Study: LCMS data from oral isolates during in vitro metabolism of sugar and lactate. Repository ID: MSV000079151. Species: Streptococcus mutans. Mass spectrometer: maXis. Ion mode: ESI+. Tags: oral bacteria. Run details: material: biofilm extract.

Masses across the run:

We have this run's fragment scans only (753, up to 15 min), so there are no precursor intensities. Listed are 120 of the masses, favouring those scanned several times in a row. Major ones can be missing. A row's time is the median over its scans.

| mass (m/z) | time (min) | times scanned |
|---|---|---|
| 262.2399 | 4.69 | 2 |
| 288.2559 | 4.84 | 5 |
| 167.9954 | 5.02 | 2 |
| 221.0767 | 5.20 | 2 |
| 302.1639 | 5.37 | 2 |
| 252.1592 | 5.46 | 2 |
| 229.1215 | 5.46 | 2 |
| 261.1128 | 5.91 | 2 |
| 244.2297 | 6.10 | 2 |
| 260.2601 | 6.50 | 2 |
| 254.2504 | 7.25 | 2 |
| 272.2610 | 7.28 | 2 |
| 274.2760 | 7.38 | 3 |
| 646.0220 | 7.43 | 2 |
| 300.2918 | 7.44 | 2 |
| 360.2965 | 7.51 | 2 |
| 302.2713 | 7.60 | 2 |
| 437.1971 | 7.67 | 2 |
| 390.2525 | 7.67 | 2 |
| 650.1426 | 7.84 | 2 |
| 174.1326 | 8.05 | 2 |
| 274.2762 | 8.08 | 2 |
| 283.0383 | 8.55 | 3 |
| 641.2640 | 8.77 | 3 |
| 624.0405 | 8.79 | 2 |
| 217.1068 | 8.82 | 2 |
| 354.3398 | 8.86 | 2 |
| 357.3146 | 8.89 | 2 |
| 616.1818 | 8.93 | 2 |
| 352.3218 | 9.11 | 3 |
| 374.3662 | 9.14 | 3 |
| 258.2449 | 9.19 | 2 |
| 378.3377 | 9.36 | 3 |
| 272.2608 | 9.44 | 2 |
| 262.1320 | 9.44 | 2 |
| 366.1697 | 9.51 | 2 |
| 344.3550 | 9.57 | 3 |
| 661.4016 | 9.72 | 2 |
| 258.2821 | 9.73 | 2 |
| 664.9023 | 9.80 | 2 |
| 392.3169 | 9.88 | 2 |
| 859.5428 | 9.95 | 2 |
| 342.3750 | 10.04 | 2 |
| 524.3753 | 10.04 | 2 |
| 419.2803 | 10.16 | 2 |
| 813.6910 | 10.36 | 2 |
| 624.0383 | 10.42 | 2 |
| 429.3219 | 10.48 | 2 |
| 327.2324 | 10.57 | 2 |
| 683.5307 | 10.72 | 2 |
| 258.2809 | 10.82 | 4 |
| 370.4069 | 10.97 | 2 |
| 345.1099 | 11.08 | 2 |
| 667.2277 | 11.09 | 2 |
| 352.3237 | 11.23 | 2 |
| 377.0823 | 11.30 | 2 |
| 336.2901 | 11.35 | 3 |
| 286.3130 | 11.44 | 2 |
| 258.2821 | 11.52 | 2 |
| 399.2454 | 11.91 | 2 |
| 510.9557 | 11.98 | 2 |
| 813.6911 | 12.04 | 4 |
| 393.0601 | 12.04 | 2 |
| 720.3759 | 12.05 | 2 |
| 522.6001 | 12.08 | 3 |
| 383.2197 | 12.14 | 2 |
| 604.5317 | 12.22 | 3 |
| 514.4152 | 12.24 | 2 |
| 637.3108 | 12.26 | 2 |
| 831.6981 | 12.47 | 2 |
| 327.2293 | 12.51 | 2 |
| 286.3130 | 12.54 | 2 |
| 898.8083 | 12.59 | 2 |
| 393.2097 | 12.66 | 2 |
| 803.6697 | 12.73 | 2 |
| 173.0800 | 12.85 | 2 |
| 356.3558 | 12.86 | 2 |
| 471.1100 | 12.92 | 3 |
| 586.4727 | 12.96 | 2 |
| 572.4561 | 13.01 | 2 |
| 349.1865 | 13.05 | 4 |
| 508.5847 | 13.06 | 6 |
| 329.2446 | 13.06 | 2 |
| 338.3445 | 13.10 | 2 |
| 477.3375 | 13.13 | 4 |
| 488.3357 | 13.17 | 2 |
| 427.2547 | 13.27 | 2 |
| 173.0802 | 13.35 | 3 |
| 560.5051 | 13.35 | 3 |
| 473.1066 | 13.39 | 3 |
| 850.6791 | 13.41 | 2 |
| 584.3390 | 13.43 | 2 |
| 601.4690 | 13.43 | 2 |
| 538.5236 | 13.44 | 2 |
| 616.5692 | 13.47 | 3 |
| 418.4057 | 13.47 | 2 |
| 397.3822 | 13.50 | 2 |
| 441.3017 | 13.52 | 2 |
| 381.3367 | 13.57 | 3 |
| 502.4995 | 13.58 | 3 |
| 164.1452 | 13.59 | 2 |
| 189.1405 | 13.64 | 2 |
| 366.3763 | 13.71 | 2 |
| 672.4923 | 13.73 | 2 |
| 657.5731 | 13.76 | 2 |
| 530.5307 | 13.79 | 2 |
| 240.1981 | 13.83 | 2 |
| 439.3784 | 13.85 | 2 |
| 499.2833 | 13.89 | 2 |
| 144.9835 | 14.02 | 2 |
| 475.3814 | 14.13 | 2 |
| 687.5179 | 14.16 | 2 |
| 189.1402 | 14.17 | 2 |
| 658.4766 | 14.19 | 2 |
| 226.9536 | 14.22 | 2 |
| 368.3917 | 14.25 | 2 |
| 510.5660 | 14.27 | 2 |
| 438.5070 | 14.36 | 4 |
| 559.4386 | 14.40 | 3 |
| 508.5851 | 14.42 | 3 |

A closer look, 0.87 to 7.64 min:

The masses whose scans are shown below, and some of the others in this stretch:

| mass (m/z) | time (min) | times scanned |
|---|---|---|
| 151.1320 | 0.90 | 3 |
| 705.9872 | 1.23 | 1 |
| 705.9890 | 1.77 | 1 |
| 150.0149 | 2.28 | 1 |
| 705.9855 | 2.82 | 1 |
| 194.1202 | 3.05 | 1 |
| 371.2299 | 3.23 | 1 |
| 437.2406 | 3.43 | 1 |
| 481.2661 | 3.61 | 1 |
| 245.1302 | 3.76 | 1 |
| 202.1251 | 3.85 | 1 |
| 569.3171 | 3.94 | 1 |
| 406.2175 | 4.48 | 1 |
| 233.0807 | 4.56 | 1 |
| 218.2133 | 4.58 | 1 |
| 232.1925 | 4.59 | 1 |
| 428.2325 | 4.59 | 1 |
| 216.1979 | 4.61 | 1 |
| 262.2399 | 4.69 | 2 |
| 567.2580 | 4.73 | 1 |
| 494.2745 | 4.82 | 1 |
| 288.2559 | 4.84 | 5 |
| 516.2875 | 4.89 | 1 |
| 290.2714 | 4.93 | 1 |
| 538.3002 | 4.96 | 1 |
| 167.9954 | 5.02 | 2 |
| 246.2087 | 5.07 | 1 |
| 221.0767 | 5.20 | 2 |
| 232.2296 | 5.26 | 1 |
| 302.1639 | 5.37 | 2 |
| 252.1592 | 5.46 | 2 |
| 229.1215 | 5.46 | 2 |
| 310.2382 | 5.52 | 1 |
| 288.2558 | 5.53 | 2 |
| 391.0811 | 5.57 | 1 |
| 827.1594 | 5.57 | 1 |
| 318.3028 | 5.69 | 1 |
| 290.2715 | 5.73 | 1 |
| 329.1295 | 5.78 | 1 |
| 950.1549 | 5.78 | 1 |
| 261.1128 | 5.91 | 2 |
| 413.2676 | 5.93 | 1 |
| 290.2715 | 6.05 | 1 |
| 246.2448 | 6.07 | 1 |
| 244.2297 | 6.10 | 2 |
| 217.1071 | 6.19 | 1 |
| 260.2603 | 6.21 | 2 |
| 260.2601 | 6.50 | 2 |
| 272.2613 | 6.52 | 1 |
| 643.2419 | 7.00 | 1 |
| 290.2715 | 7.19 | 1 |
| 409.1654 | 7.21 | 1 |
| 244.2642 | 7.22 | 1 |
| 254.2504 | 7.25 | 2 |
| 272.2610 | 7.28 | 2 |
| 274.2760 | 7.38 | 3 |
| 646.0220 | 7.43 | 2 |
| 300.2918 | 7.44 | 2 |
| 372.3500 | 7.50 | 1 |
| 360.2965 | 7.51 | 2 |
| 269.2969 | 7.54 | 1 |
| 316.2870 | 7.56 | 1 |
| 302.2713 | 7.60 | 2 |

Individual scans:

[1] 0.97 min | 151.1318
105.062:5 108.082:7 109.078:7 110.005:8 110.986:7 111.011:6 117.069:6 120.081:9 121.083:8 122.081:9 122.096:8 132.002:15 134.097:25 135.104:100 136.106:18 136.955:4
No annotation.

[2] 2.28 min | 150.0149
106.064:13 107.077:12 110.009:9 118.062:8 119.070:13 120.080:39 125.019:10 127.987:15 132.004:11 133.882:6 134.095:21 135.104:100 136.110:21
Neutral losses: H2O to 132.004.

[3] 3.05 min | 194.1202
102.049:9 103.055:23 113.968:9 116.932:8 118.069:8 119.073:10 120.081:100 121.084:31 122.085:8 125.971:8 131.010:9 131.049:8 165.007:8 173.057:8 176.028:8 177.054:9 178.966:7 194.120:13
Ion formula probably C11H16NO2+. Confidence 0.57.
Peaks:
131.049 C9H7O+
120.081 C8H10N+ (C3H6O2 lost)
103.055 C8H7+ (C3H9NO2 lost)
Structure candidates for C11H15NO2 [M+H]+, most likely first:
0.32 Ethyl L-phenylalanate, CCOC(=O)C(N)Cc1ccccc1
0.68 other

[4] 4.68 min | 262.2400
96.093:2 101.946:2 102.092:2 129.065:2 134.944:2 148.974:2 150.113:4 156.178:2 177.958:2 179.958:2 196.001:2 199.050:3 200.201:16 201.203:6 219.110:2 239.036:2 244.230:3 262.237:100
Unknown.

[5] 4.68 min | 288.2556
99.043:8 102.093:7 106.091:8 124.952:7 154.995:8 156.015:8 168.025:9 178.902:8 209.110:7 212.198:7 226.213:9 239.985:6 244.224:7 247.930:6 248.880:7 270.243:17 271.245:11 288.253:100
Ion formula probably C16H34NO3+.

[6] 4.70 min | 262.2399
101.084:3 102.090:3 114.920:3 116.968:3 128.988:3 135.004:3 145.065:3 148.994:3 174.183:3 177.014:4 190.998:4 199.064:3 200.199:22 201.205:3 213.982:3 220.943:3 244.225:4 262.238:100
Formula candidates: C14H32NO3+ 0.36.

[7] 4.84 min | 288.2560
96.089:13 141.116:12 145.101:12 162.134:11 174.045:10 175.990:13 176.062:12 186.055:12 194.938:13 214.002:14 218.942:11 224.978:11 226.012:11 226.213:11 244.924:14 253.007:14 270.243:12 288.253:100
Ion formula probably C16H34NO3+. This scan alone may not settle the call. Some main peaks are unassigned, so the spectrum may be mixed.

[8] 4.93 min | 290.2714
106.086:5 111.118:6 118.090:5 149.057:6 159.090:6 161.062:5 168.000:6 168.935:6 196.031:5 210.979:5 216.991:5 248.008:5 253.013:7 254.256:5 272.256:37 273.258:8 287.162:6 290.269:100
Small ions: 106.086 C4H12NO2+.

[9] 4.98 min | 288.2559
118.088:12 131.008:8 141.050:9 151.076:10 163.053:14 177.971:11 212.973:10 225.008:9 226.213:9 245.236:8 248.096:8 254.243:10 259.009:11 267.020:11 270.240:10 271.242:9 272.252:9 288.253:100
Ion formula probably C16H34NO3+. This scan alone may not settle the call.

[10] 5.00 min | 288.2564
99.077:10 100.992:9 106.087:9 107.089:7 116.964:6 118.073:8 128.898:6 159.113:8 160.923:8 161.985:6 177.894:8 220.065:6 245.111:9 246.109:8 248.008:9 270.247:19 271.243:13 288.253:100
Ion formula probably C16H34NO3+. This scan alone may not settle the call.

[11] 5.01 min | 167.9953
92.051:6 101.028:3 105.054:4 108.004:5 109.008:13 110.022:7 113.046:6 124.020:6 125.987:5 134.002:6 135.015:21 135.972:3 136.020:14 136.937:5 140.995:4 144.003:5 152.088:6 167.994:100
The ion is C7H6NS2+. This scan alone may not settle the call.

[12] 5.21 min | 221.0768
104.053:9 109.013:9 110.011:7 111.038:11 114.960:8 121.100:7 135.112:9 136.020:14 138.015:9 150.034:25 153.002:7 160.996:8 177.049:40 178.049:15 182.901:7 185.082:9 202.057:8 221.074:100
Tentatively 2-(4-Morpholinyl)benzothiazole, c1ccc2sc(N3CCOCC3)nc2c1 (C11H12N2OS, [M+H]+).

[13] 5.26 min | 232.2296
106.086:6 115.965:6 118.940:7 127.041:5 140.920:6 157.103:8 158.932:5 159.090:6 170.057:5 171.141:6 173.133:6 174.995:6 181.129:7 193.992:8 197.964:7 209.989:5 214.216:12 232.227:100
Ion formula probably C13H30NO2+. This scan alone may not settle the call.

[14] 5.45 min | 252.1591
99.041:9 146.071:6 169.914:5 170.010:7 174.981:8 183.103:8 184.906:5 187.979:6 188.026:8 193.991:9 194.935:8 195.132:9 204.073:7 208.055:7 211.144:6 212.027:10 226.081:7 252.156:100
The ion is C12H23NNaO3+. This ion alone may not settle the call.

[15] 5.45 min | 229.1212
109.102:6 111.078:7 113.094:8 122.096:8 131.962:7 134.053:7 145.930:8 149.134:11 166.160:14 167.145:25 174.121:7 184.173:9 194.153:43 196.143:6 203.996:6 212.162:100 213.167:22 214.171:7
Small ions: 166.160 C11H20N+, 149.134 C11H17+, 109.102 C8H13+.

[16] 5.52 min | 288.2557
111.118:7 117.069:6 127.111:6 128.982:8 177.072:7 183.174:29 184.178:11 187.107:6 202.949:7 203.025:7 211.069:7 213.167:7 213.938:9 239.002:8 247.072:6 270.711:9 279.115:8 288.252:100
Ion formula probably C16H34NO3+. This scan alone may not settle the call.

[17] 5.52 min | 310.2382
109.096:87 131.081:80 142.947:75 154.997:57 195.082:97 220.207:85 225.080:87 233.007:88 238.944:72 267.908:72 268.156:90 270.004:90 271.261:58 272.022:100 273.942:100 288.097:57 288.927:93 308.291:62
Ion formula probably C16H33NNaO3+. This ion alone may not settle the call.

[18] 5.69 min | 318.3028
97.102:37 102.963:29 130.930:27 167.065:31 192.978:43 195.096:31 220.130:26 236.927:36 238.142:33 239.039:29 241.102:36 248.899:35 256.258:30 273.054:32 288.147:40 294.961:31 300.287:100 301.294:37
Ion formula probably C18H40NO3+. Some main peaks are unassigned, so the spectrum may be mixed.

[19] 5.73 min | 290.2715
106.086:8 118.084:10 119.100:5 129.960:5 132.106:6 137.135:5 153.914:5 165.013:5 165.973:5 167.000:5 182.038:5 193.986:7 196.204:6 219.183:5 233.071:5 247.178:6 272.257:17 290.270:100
Neutral losses: H2O to 272.257. Small ions: 106.086 C4H12NO2+. Formula candidates: C16H36NO3+ 0.43.

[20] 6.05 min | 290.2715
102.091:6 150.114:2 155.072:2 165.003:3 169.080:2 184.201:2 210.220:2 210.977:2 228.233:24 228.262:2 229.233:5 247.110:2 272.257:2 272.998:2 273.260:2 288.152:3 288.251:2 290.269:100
Formula candidates: C16H36NO3+ 0.24.

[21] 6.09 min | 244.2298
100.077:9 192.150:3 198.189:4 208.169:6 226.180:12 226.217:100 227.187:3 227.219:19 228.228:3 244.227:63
Likely formula C14H29NO2 ([M+H]+, ion C14H30NO2+). Confidence 0.82.
Peaks:
244.227 C14H30NO2+ (precursor)
226.217 C14H28NO+ (H2O lost)
100.077 C5H10NO+ (C9H20O lost)

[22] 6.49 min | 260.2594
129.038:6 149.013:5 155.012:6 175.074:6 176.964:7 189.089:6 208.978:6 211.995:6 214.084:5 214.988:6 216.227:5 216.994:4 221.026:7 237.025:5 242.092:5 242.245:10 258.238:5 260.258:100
Ion formula probably C15H34NO2+.

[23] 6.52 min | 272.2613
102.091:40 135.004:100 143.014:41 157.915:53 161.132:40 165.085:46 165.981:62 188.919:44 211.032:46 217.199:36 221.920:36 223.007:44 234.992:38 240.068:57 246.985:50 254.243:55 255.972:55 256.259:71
Ion formula probably C16H34NO2+. This scan alone may not settle the call. Some main peaks are unassigned, so the spectrum may be mixed.

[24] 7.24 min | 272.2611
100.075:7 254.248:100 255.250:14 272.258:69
Likely formula C16H33NO2 ([M+H]+, ion C16H34NO2+). Confidence 0.81.
Peaks:
272.258 C16H34NO2+ (precursor)
254.248 C16H32NO+ (H2O lost)
100.075 C5H10NO+ (C11H24O lost)
Structure candidates for C16H33NO2 [M+H]+, most likely first:
0.11 CCCCCCCCCCCCN1CCOC(O)C1 (in silico)
0.89 other

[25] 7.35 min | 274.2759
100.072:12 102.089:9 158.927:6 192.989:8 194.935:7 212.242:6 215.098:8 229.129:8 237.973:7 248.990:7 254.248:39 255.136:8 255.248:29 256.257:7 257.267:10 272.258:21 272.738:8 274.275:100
Ion formula probably C16H36NO2+.

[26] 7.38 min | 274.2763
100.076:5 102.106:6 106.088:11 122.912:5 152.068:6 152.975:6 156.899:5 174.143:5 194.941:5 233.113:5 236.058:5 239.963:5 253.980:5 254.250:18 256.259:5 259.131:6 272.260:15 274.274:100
Ion formula probably C16H36NO2+.

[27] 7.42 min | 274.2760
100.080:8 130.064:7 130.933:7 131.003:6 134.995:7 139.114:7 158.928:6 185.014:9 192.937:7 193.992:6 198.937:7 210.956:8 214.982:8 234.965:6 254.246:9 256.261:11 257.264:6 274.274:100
Ion formula probably C16H36NO2+.

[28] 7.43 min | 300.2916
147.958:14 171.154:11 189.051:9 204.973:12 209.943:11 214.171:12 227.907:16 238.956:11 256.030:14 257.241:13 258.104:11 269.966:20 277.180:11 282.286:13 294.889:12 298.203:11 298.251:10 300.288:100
Ion formula probably C18H38NO2+. Some main peaks are unassigned, so the spectrum may be mixed.

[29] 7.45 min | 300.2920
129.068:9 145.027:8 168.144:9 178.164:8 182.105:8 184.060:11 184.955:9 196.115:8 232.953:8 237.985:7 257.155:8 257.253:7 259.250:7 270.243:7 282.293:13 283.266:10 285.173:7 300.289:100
Ion formula probably C18H38NO2+.

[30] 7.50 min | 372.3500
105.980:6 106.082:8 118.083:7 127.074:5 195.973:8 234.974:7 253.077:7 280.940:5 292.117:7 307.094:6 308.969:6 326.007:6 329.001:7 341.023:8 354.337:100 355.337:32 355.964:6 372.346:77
Ion formula probably C22H46NO3+. Confidence 0.54.
Peaks:
372.346 C22H46NO3+ (precursor)
354.337 C22H44NO2+ (H2O lost)
127.074 C7H11O2+

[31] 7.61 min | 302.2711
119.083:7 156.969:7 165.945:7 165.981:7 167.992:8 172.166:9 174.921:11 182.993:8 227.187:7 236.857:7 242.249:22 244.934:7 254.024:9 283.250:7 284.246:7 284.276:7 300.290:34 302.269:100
Neutral losses: C2H4O2 to 242.249.

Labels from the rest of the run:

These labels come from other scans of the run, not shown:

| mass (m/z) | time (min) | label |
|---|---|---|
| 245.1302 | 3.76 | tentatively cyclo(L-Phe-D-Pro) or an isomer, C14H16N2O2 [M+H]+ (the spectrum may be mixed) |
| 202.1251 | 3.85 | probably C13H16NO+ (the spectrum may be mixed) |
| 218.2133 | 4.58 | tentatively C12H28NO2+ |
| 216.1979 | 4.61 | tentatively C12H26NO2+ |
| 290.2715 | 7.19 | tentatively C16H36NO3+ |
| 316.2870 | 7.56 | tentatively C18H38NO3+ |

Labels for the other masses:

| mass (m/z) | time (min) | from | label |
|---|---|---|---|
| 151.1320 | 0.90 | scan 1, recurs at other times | unlabelled (perhaps background, or a peak's tail) |
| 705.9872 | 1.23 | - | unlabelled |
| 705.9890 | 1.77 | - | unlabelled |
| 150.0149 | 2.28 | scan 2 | unlabelled |
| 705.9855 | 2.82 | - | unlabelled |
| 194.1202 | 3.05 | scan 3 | tentatively C11H16NO2+ |
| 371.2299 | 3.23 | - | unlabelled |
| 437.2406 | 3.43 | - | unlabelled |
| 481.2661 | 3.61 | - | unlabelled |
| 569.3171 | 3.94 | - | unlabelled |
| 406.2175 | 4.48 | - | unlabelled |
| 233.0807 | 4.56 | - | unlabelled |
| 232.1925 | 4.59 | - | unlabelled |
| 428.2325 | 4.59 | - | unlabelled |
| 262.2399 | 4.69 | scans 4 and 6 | unlabelled |
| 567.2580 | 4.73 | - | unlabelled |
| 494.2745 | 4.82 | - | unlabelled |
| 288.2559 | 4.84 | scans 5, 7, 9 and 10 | tentatively C16H34NO3+ |
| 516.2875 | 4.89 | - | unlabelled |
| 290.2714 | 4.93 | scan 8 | unlabelled |
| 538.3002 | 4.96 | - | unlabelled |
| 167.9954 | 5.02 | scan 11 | probably C7H6NS2+ |
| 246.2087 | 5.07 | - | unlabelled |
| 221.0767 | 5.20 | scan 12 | tentatively 2-(4-Morpholinyl)benzothiazole, C11H12N2OS [M+H]+, usually a lab contaminant |
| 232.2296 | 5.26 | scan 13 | tentatively C13H30NO2+ |
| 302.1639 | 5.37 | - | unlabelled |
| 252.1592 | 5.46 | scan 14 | probably C12H23NNaO3+ |
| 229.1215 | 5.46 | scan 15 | unlabelled |
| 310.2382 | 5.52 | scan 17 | tentatively C16H33NNaO3+ |
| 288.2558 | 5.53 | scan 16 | tentatively C16H34NO3+ |
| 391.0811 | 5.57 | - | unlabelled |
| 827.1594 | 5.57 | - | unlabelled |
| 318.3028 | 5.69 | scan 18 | tentatively C18H40NO3+ (the spectrum may be mixed) |
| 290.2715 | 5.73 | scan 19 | unlabelled |
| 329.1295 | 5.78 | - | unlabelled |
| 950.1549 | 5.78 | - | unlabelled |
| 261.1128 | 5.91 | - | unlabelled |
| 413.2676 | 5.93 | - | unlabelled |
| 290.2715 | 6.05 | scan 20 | unlabelled |
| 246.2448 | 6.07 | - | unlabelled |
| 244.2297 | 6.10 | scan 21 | probably C14H29NO2 [M+H]+ |
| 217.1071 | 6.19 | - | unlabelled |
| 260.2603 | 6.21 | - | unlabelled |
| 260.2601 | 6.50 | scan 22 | tentatively C15H34NO2+ |
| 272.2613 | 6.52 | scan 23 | tentatively C16H34NO2+ (the spectrum may be mixed) |
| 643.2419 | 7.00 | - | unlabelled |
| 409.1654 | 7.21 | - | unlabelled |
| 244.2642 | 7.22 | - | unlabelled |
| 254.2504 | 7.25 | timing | probably [M+H-H2O]+ of the molecule that gives 272.2610 (C16H33NO2) |
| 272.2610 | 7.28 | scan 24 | probably C16H33NO2 [M+H]+ |
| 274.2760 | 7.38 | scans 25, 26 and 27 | tentatively C16H36NO2+ |
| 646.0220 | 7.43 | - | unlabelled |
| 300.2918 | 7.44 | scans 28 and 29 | tentatively C18H38NO2+ (the spectrum may be mixed) |
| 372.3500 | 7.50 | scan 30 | tentatively C22H46NO3+ |
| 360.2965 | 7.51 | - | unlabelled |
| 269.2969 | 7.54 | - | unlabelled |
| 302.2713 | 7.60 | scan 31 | unlabelled |

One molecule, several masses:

- At 7.28 min, 2 masses probably come from one molecule, C16H33NO2: 272.2610 [M+H]+ and 254.2504 [M+H-H2O]+.